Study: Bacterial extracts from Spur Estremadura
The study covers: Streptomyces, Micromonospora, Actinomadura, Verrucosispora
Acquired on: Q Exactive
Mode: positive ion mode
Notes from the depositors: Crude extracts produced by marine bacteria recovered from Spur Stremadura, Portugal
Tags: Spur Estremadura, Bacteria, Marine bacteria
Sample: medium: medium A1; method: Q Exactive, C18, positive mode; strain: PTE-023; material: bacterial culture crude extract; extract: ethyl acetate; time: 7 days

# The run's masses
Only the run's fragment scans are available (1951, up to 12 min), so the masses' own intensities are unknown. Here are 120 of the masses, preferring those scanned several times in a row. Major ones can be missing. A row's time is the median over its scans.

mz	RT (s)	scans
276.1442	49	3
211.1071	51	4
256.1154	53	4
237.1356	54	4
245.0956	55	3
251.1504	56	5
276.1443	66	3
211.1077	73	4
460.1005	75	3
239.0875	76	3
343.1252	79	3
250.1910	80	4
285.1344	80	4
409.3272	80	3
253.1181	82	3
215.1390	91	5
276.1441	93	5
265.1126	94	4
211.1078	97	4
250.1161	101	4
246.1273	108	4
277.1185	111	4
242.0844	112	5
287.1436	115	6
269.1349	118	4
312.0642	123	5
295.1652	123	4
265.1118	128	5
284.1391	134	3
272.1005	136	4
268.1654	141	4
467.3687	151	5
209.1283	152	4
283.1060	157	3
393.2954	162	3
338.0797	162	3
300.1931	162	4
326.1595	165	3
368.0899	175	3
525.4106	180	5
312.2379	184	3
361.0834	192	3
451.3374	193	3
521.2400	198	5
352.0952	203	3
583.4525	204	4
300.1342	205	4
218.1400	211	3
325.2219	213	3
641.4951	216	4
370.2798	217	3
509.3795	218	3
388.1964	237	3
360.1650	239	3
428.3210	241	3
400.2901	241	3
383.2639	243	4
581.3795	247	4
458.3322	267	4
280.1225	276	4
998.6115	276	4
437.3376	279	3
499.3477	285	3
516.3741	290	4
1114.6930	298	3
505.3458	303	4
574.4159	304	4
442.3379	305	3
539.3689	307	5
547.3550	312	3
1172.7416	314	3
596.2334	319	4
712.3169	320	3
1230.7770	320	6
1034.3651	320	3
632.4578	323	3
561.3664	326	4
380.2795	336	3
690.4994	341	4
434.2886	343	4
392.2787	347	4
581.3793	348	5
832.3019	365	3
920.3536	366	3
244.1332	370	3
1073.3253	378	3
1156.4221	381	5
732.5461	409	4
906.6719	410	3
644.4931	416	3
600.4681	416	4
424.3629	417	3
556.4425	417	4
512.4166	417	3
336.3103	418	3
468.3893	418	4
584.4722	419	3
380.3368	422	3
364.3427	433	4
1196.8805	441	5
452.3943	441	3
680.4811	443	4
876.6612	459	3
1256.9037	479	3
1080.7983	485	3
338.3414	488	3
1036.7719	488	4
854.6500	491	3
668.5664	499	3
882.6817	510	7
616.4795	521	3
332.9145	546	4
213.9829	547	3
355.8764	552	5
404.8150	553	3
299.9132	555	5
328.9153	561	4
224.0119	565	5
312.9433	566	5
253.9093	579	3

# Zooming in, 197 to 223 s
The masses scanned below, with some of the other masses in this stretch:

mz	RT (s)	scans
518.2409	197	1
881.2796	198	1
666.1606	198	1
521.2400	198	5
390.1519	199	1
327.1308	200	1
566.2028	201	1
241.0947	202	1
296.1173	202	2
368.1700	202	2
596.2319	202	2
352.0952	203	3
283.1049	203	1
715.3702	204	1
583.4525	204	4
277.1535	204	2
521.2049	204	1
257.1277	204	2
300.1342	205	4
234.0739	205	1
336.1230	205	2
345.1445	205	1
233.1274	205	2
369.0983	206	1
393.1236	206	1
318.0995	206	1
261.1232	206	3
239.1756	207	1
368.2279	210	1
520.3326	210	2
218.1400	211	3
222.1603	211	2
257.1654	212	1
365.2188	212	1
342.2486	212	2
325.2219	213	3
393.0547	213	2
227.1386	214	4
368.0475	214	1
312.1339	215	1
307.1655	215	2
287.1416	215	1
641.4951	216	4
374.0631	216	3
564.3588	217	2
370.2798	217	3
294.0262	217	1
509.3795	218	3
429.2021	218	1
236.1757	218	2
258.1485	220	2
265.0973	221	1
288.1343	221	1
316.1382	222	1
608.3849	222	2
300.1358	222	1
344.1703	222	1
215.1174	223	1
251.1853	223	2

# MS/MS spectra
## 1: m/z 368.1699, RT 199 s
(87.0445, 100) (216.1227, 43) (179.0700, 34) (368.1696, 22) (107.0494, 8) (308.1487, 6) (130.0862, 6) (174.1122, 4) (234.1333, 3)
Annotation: Formula candidates: C18H26NO7+, score 0.86. If C18H26NO7+: fragments: 308.1487 C16H22NO5+, 216.1227 C10H18NO4+, 179.0700 C10H11O3+, 107.0494 C7H7O+, 87.0445 C4H7O2+.

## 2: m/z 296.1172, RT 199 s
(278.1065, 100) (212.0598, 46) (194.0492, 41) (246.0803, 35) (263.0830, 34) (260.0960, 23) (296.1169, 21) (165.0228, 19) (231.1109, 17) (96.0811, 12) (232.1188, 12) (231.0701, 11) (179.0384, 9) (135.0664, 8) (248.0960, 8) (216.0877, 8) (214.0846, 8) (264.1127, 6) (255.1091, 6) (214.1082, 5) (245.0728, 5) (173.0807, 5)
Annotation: Best ion formula, uncertain: C12H18N5O2S+. Confidence 0.81.
Fragment ions:
96.0811: C6H10N+
135.0664: C6H7N4+ loss of C6H11NO2S
165.0228: C6H5N4S+ loss of C6H13NO2
179.0384: C7H7N4S+ loss of C5H11NO2
194.0492: C7H8N5S+ loss of C5H10O2
212.0598: C7H10N5OS+ loss of C5H8O
214.1082: C11H12N5+
216.0877: C10H10N5O+
231.0701: C11H11N4S+
231.1109: C11H13N5O+•
232.1188: C11H14N5O+ loss of CH4OS
246.0803: C11H12N5S+
248.0960: C11H14N5S+ loss of CH4O2
260.0960: C12H14N5S+ loss of 2 H2O
263.0830: C11H13N5OS+•
278.1065: C12H16N5OS+ loss of H2O
296.1169: precursor

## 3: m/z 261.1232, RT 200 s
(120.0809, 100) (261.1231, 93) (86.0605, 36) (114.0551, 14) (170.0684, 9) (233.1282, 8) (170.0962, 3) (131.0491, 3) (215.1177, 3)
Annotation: Ion formula C14H17N2O3+; adduct and structure open. Confidence 1.00. Likely class: Carboxylic acids and derivatives.
Fragment ions:
86.0605: C4H8NO+ loss of C10H9NO2
114.0551: C5H8NO2+ loss of C9H9NO
120.0809: C8H10N+ loss of C6H7NO3
233.1282: C13H17N2O2+ loss of CO
261.1231: precursor

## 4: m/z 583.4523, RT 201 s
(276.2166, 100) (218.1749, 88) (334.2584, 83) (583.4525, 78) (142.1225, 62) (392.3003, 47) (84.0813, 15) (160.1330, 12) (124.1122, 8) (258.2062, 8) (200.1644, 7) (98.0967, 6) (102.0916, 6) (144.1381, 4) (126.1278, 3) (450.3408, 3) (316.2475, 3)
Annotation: Fragments with one fitting formula: 124.1122 C8H14N+, 102.0916 C5H12NO+, 98.0967 C6H12N+, 84.0813 C5H10N+.

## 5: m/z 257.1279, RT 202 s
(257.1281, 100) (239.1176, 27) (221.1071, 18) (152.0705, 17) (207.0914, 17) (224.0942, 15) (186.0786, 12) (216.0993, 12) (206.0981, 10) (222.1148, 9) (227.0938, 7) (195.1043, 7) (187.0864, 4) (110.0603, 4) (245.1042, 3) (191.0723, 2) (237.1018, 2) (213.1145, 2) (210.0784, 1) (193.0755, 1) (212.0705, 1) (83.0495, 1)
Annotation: Ion formula C15H17N2O2+; adduct and structure open. Confidence 0.91.
Fragment ions:
110.0603: C6H8NO+ loss of C9H9NO
152.0705: C8H10NO2+ loss of C7H7N
186.0786: C11H10N2O+•
187.0864: C11H11N2O+ loss of C4H6O
193.0755: C13H9N2+
195.1043: C14H13N+•
207.0914: C14H11N2+
212.0705: C13H10NO2+ loss of C2H7N
221.1071: C15H13N2+ loss of 2 H2O
222.1148: C15H14N2+•
224.0942: C14H12N2O+•
227.0938: C14H13NO2+•
239.1176: C15H15N2O+ loss of H2O
257.1281: precursor

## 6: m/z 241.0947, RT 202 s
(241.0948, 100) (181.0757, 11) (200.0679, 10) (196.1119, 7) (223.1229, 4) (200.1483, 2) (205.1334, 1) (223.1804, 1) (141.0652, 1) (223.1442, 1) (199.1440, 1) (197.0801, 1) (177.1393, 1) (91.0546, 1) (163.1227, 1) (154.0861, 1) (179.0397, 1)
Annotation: Ion C12H14N2NaO2+, likely [M+Na]+ of C12H14N2O2; structure open. Confidence 0.93. Likely class: Indoles and derivatives. Another ion of the same compound would help confirm this.
Fragment ions:
91.0546: C7H7+ loss of C5H7N2NaO2
141.0652: C6H9N2O2+ loss of C6H5Na
154.0861: C8H12NO2+ loss of C4H2NNa
181.0757: C12H9N2+
200.0679: C10H11NNaO2+ loss of C2H3N
241.0948: precursor

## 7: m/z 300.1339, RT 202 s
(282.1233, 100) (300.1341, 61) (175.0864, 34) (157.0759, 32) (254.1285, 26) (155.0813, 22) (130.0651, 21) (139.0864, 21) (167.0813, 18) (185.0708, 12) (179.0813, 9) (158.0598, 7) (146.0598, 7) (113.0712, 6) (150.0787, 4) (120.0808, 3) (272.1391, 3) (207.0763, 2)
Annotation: Tentatively O=C1C2CC3(O)c4ccccc4NC3N2C(=O)C2CCCN12 or a related isomer (C16H17N3O3, [M+H]+). Confidence 0.52. Likely class: Indoles and derivatives.
Fragment ions:
113.0712: C5H9N2O+ loss of C11H9NO2
130.0651: C9H8N+ loss of C7H10N2O3
139.0864: C7H11N2O+ loss of C9H7NO2
146.0598: C9H8NO+ loss of C7H10N2O2
155.0813: C7H11N2O2+ loss of C9H7NO
157.0759: C10H9N2+ loss of C6H9NO3
158.0598: C10H8NO+ loss of C6H10N2O2
167.0813: C8H11N2O2+ loss of C8H7NO
175.0864: C10H11N2O+ loss of C6H7NO2
179.0813: C9H11N2O2+ loss of C7H7NO
185.0708: C11H9N2O+ loss of C5H9NO2
254.1285: C15H16N3O+ loss of CH2O2
282.1233: C16H16N3O2+ loss of H2O
300.1341: precursor

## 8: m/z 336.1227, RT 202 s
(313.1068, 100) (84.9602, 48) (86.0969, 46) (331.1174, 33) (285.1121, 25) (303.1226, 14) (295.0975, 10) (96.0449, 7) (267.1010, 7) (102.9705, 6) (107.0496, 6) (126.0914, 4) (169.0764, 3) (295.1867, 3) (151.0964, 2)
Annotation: Fragments with one fitting formula: 107.0496 C7H7O+, 96.0449 C5H6NO+, 86.0969 C5H12N+. Commonly read as 86.0969 (leucine or isoleucine immonium), though other structures fit.

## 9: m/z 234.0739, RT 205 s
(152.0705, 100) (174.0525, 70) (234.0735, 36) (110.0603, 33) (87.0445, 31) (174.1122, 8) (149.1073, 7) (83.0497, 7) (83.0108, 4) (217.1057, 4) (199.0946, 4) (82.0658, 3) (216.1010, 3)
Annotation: Ion C10H13NNaO4+, likely [M+Na]+ of C10H13NO4; structure open. Confidence 0.94.
Fragment ions:
83.0108: C2H4NaO2+ loss of C8H9NO2
83.0497: C5H7O+ loss of C5H6NNaO3
87.0445: C4H7O2+ loss of C6H6NNaO2
110.0603: C6H8NO+ loss of C4H5NaO3
152.0705: C8H10NO2+ loss of C2H3NaO2
174.0525: C8H9NNaO2+ loss of C2H4O2
234.0735: precursor

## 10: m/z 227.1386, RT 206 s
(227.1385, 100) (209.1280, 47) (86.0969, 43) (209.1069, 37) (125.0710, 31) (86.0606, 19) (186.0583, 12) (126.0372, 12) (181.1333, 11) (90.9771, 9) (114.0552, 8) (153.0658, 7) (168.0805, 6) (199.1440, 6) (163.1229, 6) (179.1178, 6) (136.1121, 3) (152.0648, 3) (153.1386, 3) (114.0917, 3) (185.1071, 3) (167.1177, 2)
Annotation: Ion C11H19N2O3+, likely [M+H]+ of C11H18N2O3; structure open. Confidence 0.93. Likely class: Carboxylic acids and derivatives.
Chance of each structure for C11H18N2O3 [M+H]+:
CC(C)CC1NC(=O)C2C(O)CCN2C1=O: 16%
cyclo(2-Hydroxy-Pro-Leu), CC(C)CC1NC(=O)C2(O)CCCN2C1=O: 8%
CC(C)CC1N=C(O)C2CCC(O)N2C1=O: 4%
not listed: 72%
Fragment ions:
86.0606: C4H8NO+ loss of C7H11NO2
86.0969: C5H12N+ loss of C6H7NO3
114.0552: C5H8NO2+ loss of C6H11NO
114.0917: C6H12NO+ loss of C5H7NO2
125.0710: C6H9N2O+ loss of C5H10O2
136.1121: C9H14N+ loss of C2H5NO3
153.0658: C7H9N2O2+ loss of C4H10O
153.1386: C9H17N2+ loss of C2H2O3
163.1229: C10H15N2+ loss of CH2O2 + H2O
167.1177: C9H15N2O+ loss of C2H4O2
179.1178: C10H15N2O+ loss of CH4O2
181.1333: C10H17N2O+ loss of CH2O2
199.1440: C10H19N2O2+ loss of CO
209.1280: C11H17N2O2+ loss of H2O
227.1385: precursor

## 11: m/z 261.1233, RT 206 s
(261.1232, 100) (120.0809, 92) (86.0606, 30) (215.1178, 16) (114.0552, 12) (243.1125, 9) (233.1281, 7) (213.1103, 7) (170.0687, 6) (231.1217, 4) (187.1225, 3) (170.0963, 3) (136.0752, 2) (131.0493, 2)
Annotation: Level 3: C14H16N2O3 | [M+H]+ | cyclo(-L-Phe-D-6-Hyp) or isomer | O=C1C(Cc2ccccc2)NC(=O)C2(O)CCCN12 Could also be cyclo(Phe-4-Hyp) (O=C1NC(Cc2ccccc2)C(=O)N2CC(O)CC12). Class: Organic acids and derivatives / Carboxylic acids and derivatives.
Fragment ions:
86.0606: C4H8NO+ loss of C10H9NO2
114.0552: C5H8NO2+ loss of C9H9NO
120.0809: C8H10N+ loss of C6H7NO3
131.0493: C9H7O+ loss of C5H10N2O2
170.0963: C12H12N+ loss of C2H5NO3
187.1225: C12H15N2+ loss of C2H2O3
215.1178: C13H15N2O+ loss of CH2O2
261.1232: precursor

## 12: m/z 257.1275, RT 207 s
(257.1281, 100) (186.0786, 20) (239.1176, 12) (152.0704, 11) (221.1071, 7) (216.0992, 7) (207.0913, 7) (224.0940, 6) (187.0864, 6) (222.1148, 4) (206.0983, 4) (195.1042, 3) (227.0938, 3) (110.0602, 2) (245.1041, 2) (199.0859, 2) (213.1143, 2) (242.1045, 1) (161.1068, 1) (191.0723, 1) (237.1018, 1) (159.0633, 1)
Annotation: Ion formula C15H17N2O2+; adduct and structure open. Confidence 0.91.
Fragment ions:
110.0602: C6H8NO+ loss of C9H9NO
152.0704: C8H10NO2+ loss of C7H7N
161.1068: C10H13N2+ loss of C5H4O2
186.0786: C11H10N2O+•
187.0864: C11H11N2O+ loss of C4H6O
195.1042: C14H13N+•
199.0859: C12H11N2O+ loss of C3H6O
207.0913: C14H11N2+
221.1071: C15H13N2+ loss of 2 H2O
222.1148: C15H14N2+•
224.0940: C14H12N2O+•
227.0938: C14H13NO2+•
239.1176: C15H15N2O+ loss of H2O
257.1281: precursor

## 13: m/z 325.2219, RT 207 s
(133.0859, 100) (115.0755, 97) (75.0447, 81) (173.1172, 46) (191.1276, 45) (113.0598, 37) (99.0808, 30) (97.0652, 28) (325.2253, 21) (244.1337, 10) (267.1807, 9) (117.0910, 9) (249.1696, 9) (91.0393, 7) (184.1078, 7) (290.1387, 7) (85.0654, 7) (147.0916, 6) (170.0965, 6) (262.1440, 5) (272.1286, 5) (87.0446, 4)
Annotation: Ion C15H33O7+, likely [M+H]+ of C15H32O7; structure open. Confidence 0.96.
Chance of each structure for C15H32O7 [M+H]+:
CC(O)COCC(COCC(C)OCC(C)O)OCC(C)O: 12%
CC(O)COC(C)COCC(O)COC(C)COC(C)CO: 5%
not listed: 83%
Fragment ions:
75.0447: C3H7O2+
85.0654: C5H9O+
87.0446: C4H7O2+
91.0393: C3H7O3+
97.0652: C6H9O+
99.0808: C6H11O+
113.0598: C6H9O2+
115.0755: C6H11O2+
117.0910: C6H13O2+
133.0859: C6H13O3+ loss of C9H20O4
173.1172: C9H17O3+
191.1276: C9H19O4+ loss of C6H14O3
249.1696: C12H25O5+ loss of C3H8O2
267.1807: C12H27O6+ loss of C3H6O
325.2253: precursor

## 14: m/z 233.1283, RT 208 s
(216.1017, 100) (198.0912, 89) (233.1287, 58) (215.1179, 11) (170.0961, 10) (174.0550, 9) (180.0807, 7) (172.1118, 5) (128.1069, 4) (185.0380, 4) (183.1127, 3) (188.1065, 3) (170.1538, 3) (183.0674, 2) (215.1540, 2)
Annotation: Ion C13H17N2O2+, likely [M+H]+ of C13H16N2O2; structure open. Confidence 0.74.
Fragment ions:
128.1069: C7H14NO+ loss of C6H3NO
170.0961: C12H12N+ loss of CH5NO2
172.1118: C12H14N+ loss of CH3NO2
174.0550: C10H8NO2+ loss of C3H9N
180.0807: C13H10N+ loss of 2 H2O + NH3
198.0912: C13H12NO+ loss of H2O + NH3
215.1179: C13H15N2O+ loss of H2O
216.1017: C13H14NO2+ loss of NH3
233.1287: precursor

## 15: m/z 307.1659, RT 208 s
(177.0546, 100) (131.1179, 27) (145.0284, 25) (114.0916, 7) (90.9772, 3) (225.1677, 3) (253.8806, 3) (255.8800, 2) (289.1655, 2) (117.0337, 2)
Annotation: [M+H]+ of N-(4-acetamidobutyl)-3-(4-hydroxy-3-methoxyphenyl)prop-2-enamide (C16H22N2O4); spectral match. COc1cc(C=CC(=O)NCCCCNC(C)=O)ccc1O. (Cinnamic acids and derivatives).
Fragment ions:
114.0916: C6H12NO+ (*CCCCNC(C)=O)
117.0337: C8H5O+ loss of C8H18N2O3
131.1179: C6H15N2O+ (*NCCCCNC(C)=O)
145.0284: C9H5O2+ loss of C7H18N2O2
177.0546: C10H9O3+ feruloyl acylium

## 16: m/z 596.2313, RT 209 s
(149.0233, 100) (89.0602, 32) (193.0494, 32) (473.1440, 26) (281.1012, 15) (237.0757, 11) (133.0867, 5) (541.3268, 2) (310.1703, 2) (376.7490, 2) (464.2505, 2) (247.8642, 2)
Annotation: Ion C28H38NO13+, likely [M+NH4]+ of C28H34O13; structure open. Confidence 0.99.
Chance of each structure for C28H34O13 [M+NH4]+:
O=C(OCCOCCO)c1ccccc1C(=O)OCCOCCOC(=O)c1ccccc1C(=O)OCCOCCO: 16%
not listed: 84%
Fragment ions:
89.0602: C4H9O2+
133.0867: C6H13O3+
149.0233: C8H5O3+
193.0494: C10H9O4+
237.0757: C12H13O5+
281.1012: C14H17O6+

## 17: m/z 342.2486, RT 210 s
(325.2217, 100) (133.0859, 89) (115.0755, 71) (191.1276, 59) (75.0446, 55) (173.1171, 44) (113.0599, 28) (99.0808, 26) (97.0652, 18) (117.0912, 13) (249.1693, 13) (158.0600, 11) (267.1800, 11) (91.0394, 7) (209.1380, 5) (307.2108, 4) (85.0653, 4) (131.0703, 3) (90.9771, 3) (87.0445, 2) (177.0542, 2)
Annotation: Elutes with scan 13, and together they fit one molecule, C15H32O7, as [M+H]+ there and [M+NH4]+ here. So this ion is probably C15H36NO7+.
Chance of each structure for C15H32O7 [M+NH4]+:
CC(O)COCC(COCC(C)OCC(C)O)OCC(C)O: 12%
not listed: 88%
Fragment ions:
75.0446: C3H7O2+
91.0394: C3H7O3+
97.0652: C6H9O+
99.0808: C6H11O+
113.0599: C6H9O2+
115.0755: C6H11O2+
117.0912: C6H13O2+
133.0859: C6H13O3+
173.1171: C9H17O3+
209.1380: C9H21O5+ loss of C6H15NO2
249.1693: C12H25O5+
267.1800: C12H27O6+ loss of C3H9NO
307.2108: C15H31O6+ loss of H2O + NH3
325.2217: C15H33O7+ loss of NH3

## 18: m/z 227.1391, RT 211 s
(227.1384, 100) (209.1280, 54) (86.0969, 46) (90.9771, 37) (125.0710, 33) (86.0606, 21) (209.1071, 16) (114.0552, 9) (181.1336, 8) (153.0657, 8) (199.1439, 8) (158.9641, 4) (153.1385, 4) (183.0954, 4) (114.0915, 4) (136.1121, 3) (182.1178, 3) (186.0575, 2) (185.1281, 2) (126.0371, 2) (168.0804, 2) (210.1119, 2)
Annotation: Ion C11H19N2O3+, likely [M+H]+ of C11H18N2O3; structure open. Confidence 0.97. Likely class: Carboxylic acids and derivatives.
Chance of each structure for C11H18N2O3 [M+H]+:
CC(C)CC1NC(=O)C2C(O)CCN2C1=O: 16%
cyclo(2-Hydroxy-Pro-Leu), CC(C)CC1NC(=O)C2(O)CCCN2C1=O: 8%
CC(C)CC1N=C(O)C2CCC(O)N2C1=O: 4%
not listed: 72%
Fragment ions:
86.0606: C4H8NO+ loss of C7H11NO2
86.0969: C5H12N+ loss of C6H7NO3
114.0552: C5H8NO2+ loss of C6H11NO
114.0915: C6H12NO+ loss of C5H7NO2
125.0710: C6H9N2O+ loss of C5H10O2
136.1121: C9H14N+ loss of C2H5NO3
153.0657: C7H9N2O2+ loss of C4H10O
153.1385: C9H17N2+ loss of C2H2O3
181.1336: C10H17N2O+ loss of CH2O2
182.1178: C10H16NO2+ loss of CH3NO
199.1439: C10H19N2O2+ loss of CO
209.1280: C11H17N2O2+ loss of H2O
227.1384: precursor

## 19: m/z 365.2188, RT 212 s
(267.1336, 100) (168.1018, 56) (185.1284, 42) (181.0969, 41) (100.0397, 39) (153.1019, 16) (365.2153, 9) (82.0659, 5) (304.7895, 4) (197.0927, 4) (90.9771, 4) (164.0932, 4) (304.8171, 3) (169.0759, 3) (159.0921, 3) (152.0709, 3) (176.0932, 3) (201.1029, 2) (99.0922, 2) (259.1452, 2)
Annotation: Formula candidates: C18H29N4O4+, score 0.24. Fragments with one fitting formula: 100.0397 C4H6NO2+, 82.0659 C5H8N+.

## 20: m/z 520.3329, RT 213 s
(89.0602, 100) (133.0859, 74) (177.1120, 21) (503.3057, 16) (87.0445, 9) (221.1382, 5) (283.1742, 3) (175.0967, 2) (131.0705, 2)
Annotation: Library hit: undecaethylene glycol; C22H46O12; [M+NH4]+; OCCOCCOCCOCCOCCOCCOCCOCCOCCOCCOCCO. Belongs to Organic oxygen compounds > Organooxygen compounds.
Fragment ions:
87.0445: C4H7O2+
89.0602: C4H9O2+ (*CCOCCO)
131.0705: C6H11O3+
133.0859: C6H13O3+ (*CCOCCOCCO)
175.0967: C8H15O4+
177.1120: C8H17O4+ (*CCOCCOCCOCCO)
221.1382: C10H21O5+ (*CCOCCOCCOCCOCCO)
503.3057: C22H47O12+ loss of NH3

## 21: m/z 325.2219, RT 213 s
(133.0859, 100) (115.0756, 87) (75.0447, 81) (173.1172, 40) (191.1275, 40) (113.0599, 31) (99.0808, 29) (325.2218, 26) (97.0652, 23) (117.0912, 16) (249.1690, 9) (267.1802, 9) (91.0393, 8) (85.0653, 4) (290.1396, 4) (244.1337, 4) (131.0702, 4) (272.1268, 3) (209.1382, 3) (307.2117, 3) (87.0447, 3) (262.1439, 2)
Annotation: Ion C15H33O7+, likely [M+H]+ of C15H32O7; structure open. Confidence 0.97.
Chance of each structure for C15H32O7 [M+H]+:
CC(O)COCC(COCC(C)OCC(C)O)OCC(C)O: 12%
CC(O)COC(C)COCC(O)COC(C)COC(C)CO: 5%
not listed: 83%
Fragment ions:
75.0447: C3H7O2+
85.0653: C5H9O+
91.0393: C3H7O3+
97.0652: C6H9O+
99.0808: C6H11O+
113.0599: C6H9O2+
115.0756: C6H11O2+
117.0912: C6H13O2+
133.0859: C6H13O3+ loss of C9H20O4
173.1172: C9H17O3+
191.1275: C9H19O4+ loss of C6H14O3
249.1690: C12H25O5+ loss of C3H8O2
267.1802: C12H27O6+ loss of C3H6O
325.2218: precursor

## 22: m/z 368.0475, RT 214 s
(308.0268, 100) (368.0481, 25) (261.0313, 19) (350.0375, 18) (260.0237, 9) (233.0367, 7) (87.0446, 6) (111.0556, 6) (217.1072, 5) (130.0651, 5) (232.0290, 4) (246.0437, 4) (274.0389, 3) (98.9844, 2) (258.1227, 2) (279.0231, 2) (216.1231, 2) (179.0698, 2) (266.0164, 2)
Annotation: Formula candidates: C12H18NO8S2+, score 0.14. Mass differences fit H2O to 350.0375, C2H4O2 to 308.0268. Fragments with one fitting formula: 111.0556 C5H7N2O+, 87.0446 C4H7O2+.

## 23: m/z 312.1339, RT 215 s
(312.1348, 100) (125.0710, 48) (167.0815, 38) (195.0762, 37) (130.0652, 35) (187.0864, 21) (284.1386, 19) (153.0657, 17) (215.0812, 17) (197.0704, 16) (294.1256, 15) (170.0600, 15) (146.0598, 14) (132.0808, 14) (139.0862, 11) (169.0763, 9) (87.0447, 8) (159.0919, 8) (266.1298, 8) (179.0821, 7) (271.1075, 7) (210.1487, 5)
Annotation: Ion C17H18N3O3+, likely [M+H]+ of C17H17N3O3; structure open. Confidence 0.88.
Fragment ions:
87.0447: C4H7O2+
125.0710: C6H9N2O+ loss of C11H9NO2
130.0652: C9H8N+ loss of C8H10N2O3
132.0808: C9H10N+ loss of C8H8N2O3
139.0862: C7H11N2O+ loss of C10H7NO2
146.0598: C9H8NO+ loss of C8H10N2O2
153.0657: C7H9N2O2+ loss of C10H9NO
159.0919: C10H11N2+ loss of C7H7NO3
167.0815: C8H11N2O2+ loss of C9H7NO
169.0763: C11H9N2+ loss of C6H9NO3
170.0600: C11H8NO+ loss of C6H10N2O2
179.0821: C9H11N2O2+ loss of C8H7NO
187.0864: C11H11N2O+ loss of C6H7NO2
195.0762: C9H11N2O3+ loss of C8H7N
197.0704: C12H9N2O+ loss of C5H9NO2
215.0812: C12H11N2O2+ loss of C5H7NO
266.1298: C16H16N3O+ loss of CH2O2
271.1075: C15H15N2O3+ loss of C2H3N
284.1386: C16H18N3O2+ loss of CO
294.1256: C17H16N3O2+ loss of H2O
312.1348: precursor

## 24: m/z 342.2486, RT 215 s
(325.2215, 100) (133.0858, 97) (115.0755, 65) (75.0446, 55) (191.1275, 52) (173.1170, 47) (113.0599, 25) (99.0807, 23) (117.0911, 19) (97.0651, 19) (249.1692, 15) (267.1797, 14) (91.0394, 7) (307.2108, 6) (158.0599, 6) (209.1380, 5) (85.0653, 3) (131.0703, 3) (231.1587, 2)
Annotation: Comes out with scan 13, and the two masses fit one molecule, C15H32O7, as [M+H]+ there and [M+NH4]+ here. So this ion is probably C15H36NO7+.
Chance of each structure for C15H32O7 [M+NH4]+:
CC(O)COCC(COCC(C)OCC(C)O)OCC(C)O: 12%
not listed: 88%
Fragment ions:
75.0446: C3H7O2+
91.0394: C3H7O3+
97.0651: C6H9O+
99.0807: C6H11O+
113.0599: C6H9O2+
115.0755: C6H11O2+
117.0911: C6H13O2+
133.0858: C6H13O3+
173.1170: C9H17O3+
209.1380: C9H21O5+ loss of C6H15NO2
249.1692: C12H25O5+
267.1797: C12H27O6+ loss of C3H9NO
307.2108: C15H31O6+ loss of H2O + NH3
325.2215: C15H33O7+ loss of NH3

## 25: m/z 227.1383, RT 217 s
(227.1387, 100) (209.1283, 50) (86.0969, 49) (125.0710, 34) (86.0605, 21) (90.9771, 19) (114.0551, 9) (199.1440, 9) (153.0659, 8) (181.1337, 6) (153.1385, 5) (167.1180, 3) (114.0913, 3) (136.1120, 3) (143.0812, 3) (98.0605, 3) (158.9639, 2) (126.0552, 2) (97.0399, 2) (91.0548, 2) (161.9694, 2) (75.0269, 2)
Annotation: Ion C11H19N2O3+, likely [M+H]+ of C11H18N2O3; structure open. Confidence 0.97. Likely class: Carboxylic acids and derivatives.
Chance of each structure for C11H18N2O3 [M+H]+:
CC(C)CC1NC(=O)C2C(O)CCN2C1=O: 16%
cyclo(2-Hydroxy-Pro-Leu), CC(C)CC1NC(=O)C2(O)CCCN2C1=O: 8%
CC(C)CC1N=C(O)C2CCC(O)N2C1=O: 4%
not listed: 72%
Fragment ions:
86.0605: C4H8NO+ loss of C7H11NO2
86.0969: C5H12N+ loss of C6H7NO3
98.0605: C5H8NO+ loss of C6H11NO2
114.0551: C5H8NO2+ loss of C6H11NO
114.0913: C6H12NO+ loss of C5H7NO2
125.0710: C6H9N2O+ loss of C5H10O2
126.0552: C6H8NO2+ loss of C5H11NO
136.1120: C9H14N+ loss of C2H5NO3
143.0812: C6H11N2O2+ loss of C5H8O
153.0659: C7H9N2O2+ loss of C4H10O
153.1385: C9H17N2+ loss of C2H2O3
167.1180: C9H15N2O+ loss of C2H4O2
181.1337: C10H17N2O+ loss of CH2O2
199.1440: C10H19N2O2+ loss of CO
209.1283: C11H17N2O2+ loss of H2O
227.1387: precursor

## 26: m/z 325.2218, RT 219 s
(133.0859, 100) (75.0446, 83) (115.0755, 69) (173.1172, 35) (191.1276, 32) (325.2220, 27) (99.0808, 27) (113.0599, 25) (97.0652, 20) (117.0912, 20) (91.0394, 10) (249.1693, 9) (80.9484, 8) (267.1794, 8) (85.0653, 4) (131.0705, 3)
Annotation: Ion C15H33O7+, likely [M+H]+ of C15H32O7; structure open. Confidence 0.97.
Chance of each structure for C15H32O7 [M+H]+:
CC(O)COCC(COCC(C)OCC(C)O)OCC(C)O: 12%
CC(O)COC(C)COCC(O)COC(C)COC(C)CO: 5%
not listed: 83%
Fragment ions:
75.0446: C3H7O2+
85.0653: C5H9O+
91.0394: C3H7O3+
97.0652: C6H9O+
99.0808: C6H11O+
113.0599: C6H9O2+
115.0755: C6H11O2+
117.0912: C6H13O2+
133.0859: C6H13O3+ loss of C9H20O4
173.1172: C9H17O3+
191.1276: C9H19O4+ loss of C6H14O3
249.1693: C12H25O5+ loss of C3H8O2
267.1794: C12H27O6+ loss of C3H6O
325.2220: precursor

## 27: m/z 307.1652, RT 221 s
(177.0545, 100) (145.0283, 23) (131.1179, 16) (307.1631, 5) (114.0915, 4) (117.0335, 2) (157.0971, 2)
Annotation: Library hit: N-(4-acetamidobutyl)-3-(4-hydroxy-3-methoxyphenyl)prop-2-enamide; C16H22N2O4; [M+H]+; Oc1ccc(C=CC(=O)NCCCCNC(C)=O)cc1OC. (Cinnamic acids and derivatives).
Fragment ions:
114.0915: C6H12NO+ (*CCCCNC(C)=O)
117.0335: C8H5O+ loss of C8H18N2O3
131.1179: C6H15N2O+ (*NCCCCNC(C)=O)
145.0283: C9H5O2+ loss of C7H18N2O2
157.0971: C7H13N2O2+ (*C(=O)NCCCCNC(C)=O)
177.0545: C10H9O3+ feruloyl acylium
307.1631: precursor

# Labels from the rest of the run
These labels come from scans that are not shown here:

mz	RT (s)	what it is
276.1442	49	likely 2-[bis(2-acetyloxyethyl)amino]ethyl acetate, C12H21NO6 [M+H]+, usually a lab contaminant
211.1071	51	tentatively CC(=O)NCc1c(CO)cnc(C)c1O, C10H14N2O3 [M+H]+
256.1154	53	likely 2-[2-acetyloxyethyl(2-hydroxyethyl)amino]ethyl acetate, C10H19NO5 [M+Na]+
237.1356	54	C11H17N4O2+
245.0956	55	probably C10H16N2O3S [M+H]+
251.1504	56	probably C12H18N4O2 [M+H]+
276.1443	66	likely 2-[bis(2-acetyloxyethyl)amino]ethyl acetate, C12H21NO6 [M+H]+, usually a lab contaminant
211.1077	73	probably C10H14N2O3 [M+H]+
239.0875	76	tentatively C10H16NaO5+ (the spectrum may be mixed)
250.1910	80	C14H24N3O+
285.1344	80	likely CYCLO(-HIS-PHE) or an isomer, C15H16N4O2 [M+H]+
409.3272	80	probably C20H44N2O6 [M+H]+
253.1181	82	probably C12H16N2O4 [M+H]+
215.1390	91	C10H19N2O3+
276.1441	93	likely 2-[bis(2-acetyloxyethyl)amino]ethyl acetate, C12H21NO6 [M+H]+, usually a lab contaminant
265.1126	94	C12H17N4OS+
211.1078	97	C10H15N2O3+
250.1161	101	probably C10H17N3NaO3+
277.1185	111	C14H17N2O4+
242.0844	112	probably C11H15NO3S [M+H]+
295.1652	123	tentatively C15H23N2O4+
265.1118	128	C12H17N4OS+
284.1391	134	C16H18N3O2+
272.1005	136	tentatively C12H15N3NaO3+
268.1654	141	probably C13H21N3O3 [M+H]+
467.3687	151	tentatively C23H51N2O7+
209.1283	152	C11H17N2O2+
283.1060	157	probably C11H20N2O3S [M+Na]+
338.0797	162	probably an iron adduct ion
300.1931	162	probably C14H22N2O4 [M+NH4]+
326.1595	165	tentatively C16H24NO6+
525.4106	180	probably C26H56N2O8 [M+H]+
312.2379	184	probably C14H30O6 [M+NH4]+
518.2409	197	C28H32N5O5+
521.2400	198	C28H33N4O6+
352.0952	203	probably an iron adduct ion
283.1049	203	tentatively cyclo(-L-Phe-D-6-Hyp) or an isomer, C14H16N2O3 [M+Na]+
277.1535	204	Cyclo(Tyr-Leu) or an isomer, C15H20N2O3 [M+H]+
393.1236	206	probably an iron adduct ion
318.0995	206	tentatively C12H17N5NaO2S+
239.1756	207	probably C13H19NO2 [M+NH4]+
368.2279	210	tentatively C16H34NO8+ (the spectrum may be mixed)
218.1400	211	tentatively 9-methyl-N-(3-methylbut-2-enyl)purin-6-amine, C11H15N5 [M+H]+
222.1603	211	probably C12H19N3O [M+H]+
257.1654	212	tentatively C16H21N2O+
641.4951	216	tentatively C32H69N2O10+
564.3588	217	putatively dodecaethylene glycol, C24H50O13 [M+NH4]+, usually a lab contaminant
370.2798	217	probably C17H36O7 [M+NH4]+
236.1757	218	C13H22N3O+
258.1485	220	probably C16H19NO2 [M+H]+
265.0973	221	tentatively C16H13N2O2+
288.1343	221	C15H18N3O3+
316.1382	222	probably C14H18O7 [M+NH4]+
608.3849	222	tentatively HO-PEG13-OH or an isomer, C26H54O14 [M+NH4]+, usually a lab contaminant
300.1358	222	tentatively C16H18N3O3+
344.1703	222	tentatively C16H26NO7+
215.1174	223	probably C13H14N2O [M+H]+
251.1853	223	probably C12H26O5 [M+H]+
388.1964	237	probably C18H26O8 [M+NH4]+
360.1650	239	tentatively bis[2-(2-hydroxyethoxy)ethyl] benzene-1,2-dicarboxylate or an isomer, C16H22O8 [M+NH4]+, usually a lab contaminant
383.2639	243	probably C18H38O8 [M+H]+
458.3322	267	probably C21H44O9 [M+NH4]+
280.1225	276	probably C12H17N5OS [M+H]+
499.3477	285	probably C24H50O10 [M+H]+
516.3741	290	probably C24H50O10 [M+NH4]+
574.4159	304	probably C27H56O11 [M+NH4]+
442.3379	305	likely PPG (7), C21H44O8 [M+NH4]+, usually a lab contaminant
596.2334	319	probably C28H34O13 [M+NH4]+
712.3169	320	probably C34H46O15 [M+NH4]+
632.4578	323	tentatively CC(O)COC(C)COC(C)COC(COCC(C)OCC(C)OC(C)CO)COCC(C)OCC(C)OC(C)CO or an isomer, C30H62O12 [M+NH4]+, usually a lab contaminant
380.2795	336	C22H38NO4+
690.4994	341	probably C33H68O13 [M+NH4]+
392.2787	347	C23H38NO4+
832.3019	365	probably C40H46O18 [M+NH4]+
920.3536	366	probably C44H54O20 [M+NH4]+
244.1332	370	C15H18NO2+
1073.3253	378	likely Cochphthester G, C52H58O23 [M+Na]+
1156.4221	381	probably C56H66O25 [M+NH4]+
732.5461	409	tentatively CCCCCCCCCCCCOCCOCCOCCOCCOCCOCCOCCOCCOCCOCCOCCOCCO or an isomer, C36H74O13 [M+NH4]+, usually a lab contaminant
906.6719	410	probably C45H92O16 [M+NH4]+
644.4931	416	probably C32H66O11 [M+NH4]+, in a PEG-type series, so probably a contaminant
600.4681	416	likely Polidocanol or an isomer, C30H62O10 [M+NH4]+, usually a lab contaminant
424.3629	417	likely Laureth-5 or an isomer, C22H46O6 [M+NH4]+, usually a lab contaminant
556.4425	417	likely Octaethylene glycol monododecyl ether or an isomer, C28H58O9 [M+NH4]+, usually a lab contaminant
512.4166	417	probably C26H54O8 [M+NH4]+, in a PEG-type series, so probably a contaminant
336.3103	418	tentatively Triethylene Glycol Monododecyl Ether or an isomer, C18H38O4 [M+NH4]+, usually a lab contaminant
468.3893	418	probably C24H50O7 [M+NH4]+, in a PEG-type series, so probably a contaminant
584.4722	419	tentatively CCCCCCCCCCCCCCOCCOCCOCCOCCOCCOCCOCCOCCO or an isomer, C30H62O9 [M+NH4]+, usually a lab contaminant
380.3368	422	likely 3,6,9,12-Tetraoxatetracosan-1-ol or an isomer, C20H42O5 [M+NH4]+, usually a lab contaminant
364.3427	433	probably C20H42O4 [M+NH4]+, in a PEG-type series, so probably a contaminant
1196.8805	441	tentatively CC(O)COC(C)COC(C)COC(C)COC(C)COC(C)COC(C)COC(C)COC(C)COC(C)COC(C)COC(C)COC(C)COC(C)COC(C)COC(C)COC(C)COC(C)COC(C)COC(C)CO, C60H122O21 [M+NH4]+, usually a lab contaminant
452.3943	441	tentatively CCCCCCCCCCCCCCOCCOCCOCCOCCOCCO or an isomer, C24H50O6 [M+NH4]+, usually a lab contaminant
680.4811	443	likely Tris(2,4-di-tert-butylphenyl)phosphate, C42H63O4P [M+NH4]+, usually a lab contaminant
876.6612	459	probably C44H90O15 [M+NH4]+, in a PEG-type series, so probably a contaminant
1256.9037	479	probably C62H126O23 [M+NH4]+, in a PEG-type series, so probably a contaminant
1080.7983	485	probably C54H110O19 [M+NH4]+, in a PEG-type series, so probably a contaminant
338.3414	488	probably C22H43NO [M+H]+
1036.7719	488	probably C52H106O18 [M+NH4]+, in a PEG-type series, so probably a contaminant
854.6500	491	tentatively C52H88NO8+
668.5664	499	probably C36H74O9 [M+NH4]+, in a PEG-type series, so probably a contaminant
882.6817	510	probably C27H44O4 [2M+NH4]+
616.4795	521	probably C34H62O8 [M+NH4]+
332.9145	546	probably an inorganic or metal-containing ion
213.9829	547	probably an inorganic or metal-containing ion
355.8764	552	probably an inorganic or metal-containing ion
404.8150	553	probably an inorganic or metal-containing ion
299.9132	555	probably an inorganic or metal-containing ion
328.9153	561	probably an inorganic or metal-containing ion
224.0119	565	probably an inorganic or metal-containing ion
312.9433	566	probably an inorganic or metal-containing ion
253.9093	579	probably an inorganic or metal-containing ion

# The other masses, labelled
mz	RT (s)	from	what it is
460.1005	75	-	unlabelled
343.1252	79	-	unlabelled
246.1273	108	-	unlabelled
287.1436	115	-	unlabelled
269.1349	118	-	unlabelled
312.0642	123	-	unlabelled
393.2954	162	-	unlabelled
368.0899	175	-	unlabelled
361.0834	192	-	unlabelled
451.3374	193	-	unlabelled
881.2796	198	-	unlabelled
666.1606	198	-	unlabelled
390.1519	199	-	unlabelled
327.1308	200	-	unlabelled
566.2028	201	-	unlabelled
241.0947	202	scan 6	probably C12H14N2O2 [M+Na]+
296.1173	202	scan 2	tentatively C12H18N5O2S+
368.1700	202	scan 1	unlabelled
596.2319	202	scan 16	probably C28H34O13 [M+NH4]+
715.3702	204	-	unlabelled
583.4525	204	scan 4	unlabelled
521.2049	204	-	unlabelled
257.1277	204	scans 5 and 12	C15H17N2O2+
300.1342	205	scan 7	tentatively O=C1C2CC3(O)c4ccccc4NC3N2C(=O)C2CCCN12 or an isomer, C16H17N3O3 [M+H]+
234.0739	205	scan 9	probably C10H13NO4 [M+Na]+
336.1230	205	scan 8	unlabelled
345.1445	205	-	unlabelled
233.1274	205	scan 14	probably C13H16N2O2 [M+H]+
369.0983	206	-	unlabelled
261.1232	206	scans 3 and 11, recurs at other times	tentatively cyclo(-L-Phe-D-6-Hyp) or an isomer, C14H16N2O3 [M+H]+ (perhaps background, or a peak's tail)
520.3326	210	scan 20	putatively undecaethylene glycol, C22H46O12 [M+NH4]+, usually a lab contaminant
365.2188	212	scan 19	unlabelled
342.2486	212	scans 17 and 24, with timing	probably [M+NH4]+ of the molecule that gives 325.2219 (C15H32O7)
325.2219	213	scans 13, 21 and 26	probably C15H32O7 [M+H]+
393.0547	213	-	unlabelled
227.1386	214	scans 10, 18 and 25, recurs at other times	probably C11H18N2O3 [M+H]+ (perhaps background, or a peak's tail)
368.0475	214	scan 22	unlabelled
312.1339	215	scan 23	probably C17H17N3O3 [M+H]+
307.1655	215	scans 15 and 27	putatively N-(4-acetamidobutyl)-3-(4-hydroxy-3-methoxyphenyl)prop-2-enamide, C16H22N2O4 [M+H]+
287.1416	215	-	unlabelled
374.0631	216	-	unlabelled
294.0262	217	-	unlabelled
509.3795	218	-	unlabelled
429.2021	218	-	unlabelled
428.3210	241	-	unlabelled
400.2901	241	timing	probably [M+NH4]+ of the molecule that gives 383.2639 (C18H38O8)
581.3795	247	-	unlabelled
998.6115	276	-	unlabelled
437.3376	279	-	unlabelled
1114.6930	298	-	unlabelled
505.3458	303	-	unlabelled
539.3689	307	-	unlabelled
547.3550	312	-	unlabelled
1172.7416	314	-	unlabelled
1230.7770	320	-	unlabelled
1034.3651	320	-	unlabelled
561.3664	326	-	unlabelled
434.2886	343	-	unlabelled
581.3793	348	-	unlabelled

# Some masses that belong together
- At 213 s, 2 masses probably come from one molecule, C15H32O7: 325.2219 [M+H]+ and 342.2486 [M+NH4]+.
- At 243 s, 2 masses probably come from one molecule, C18H38O8: 383.2639 [M+H]+ and 400.2901 [M+NH4]+.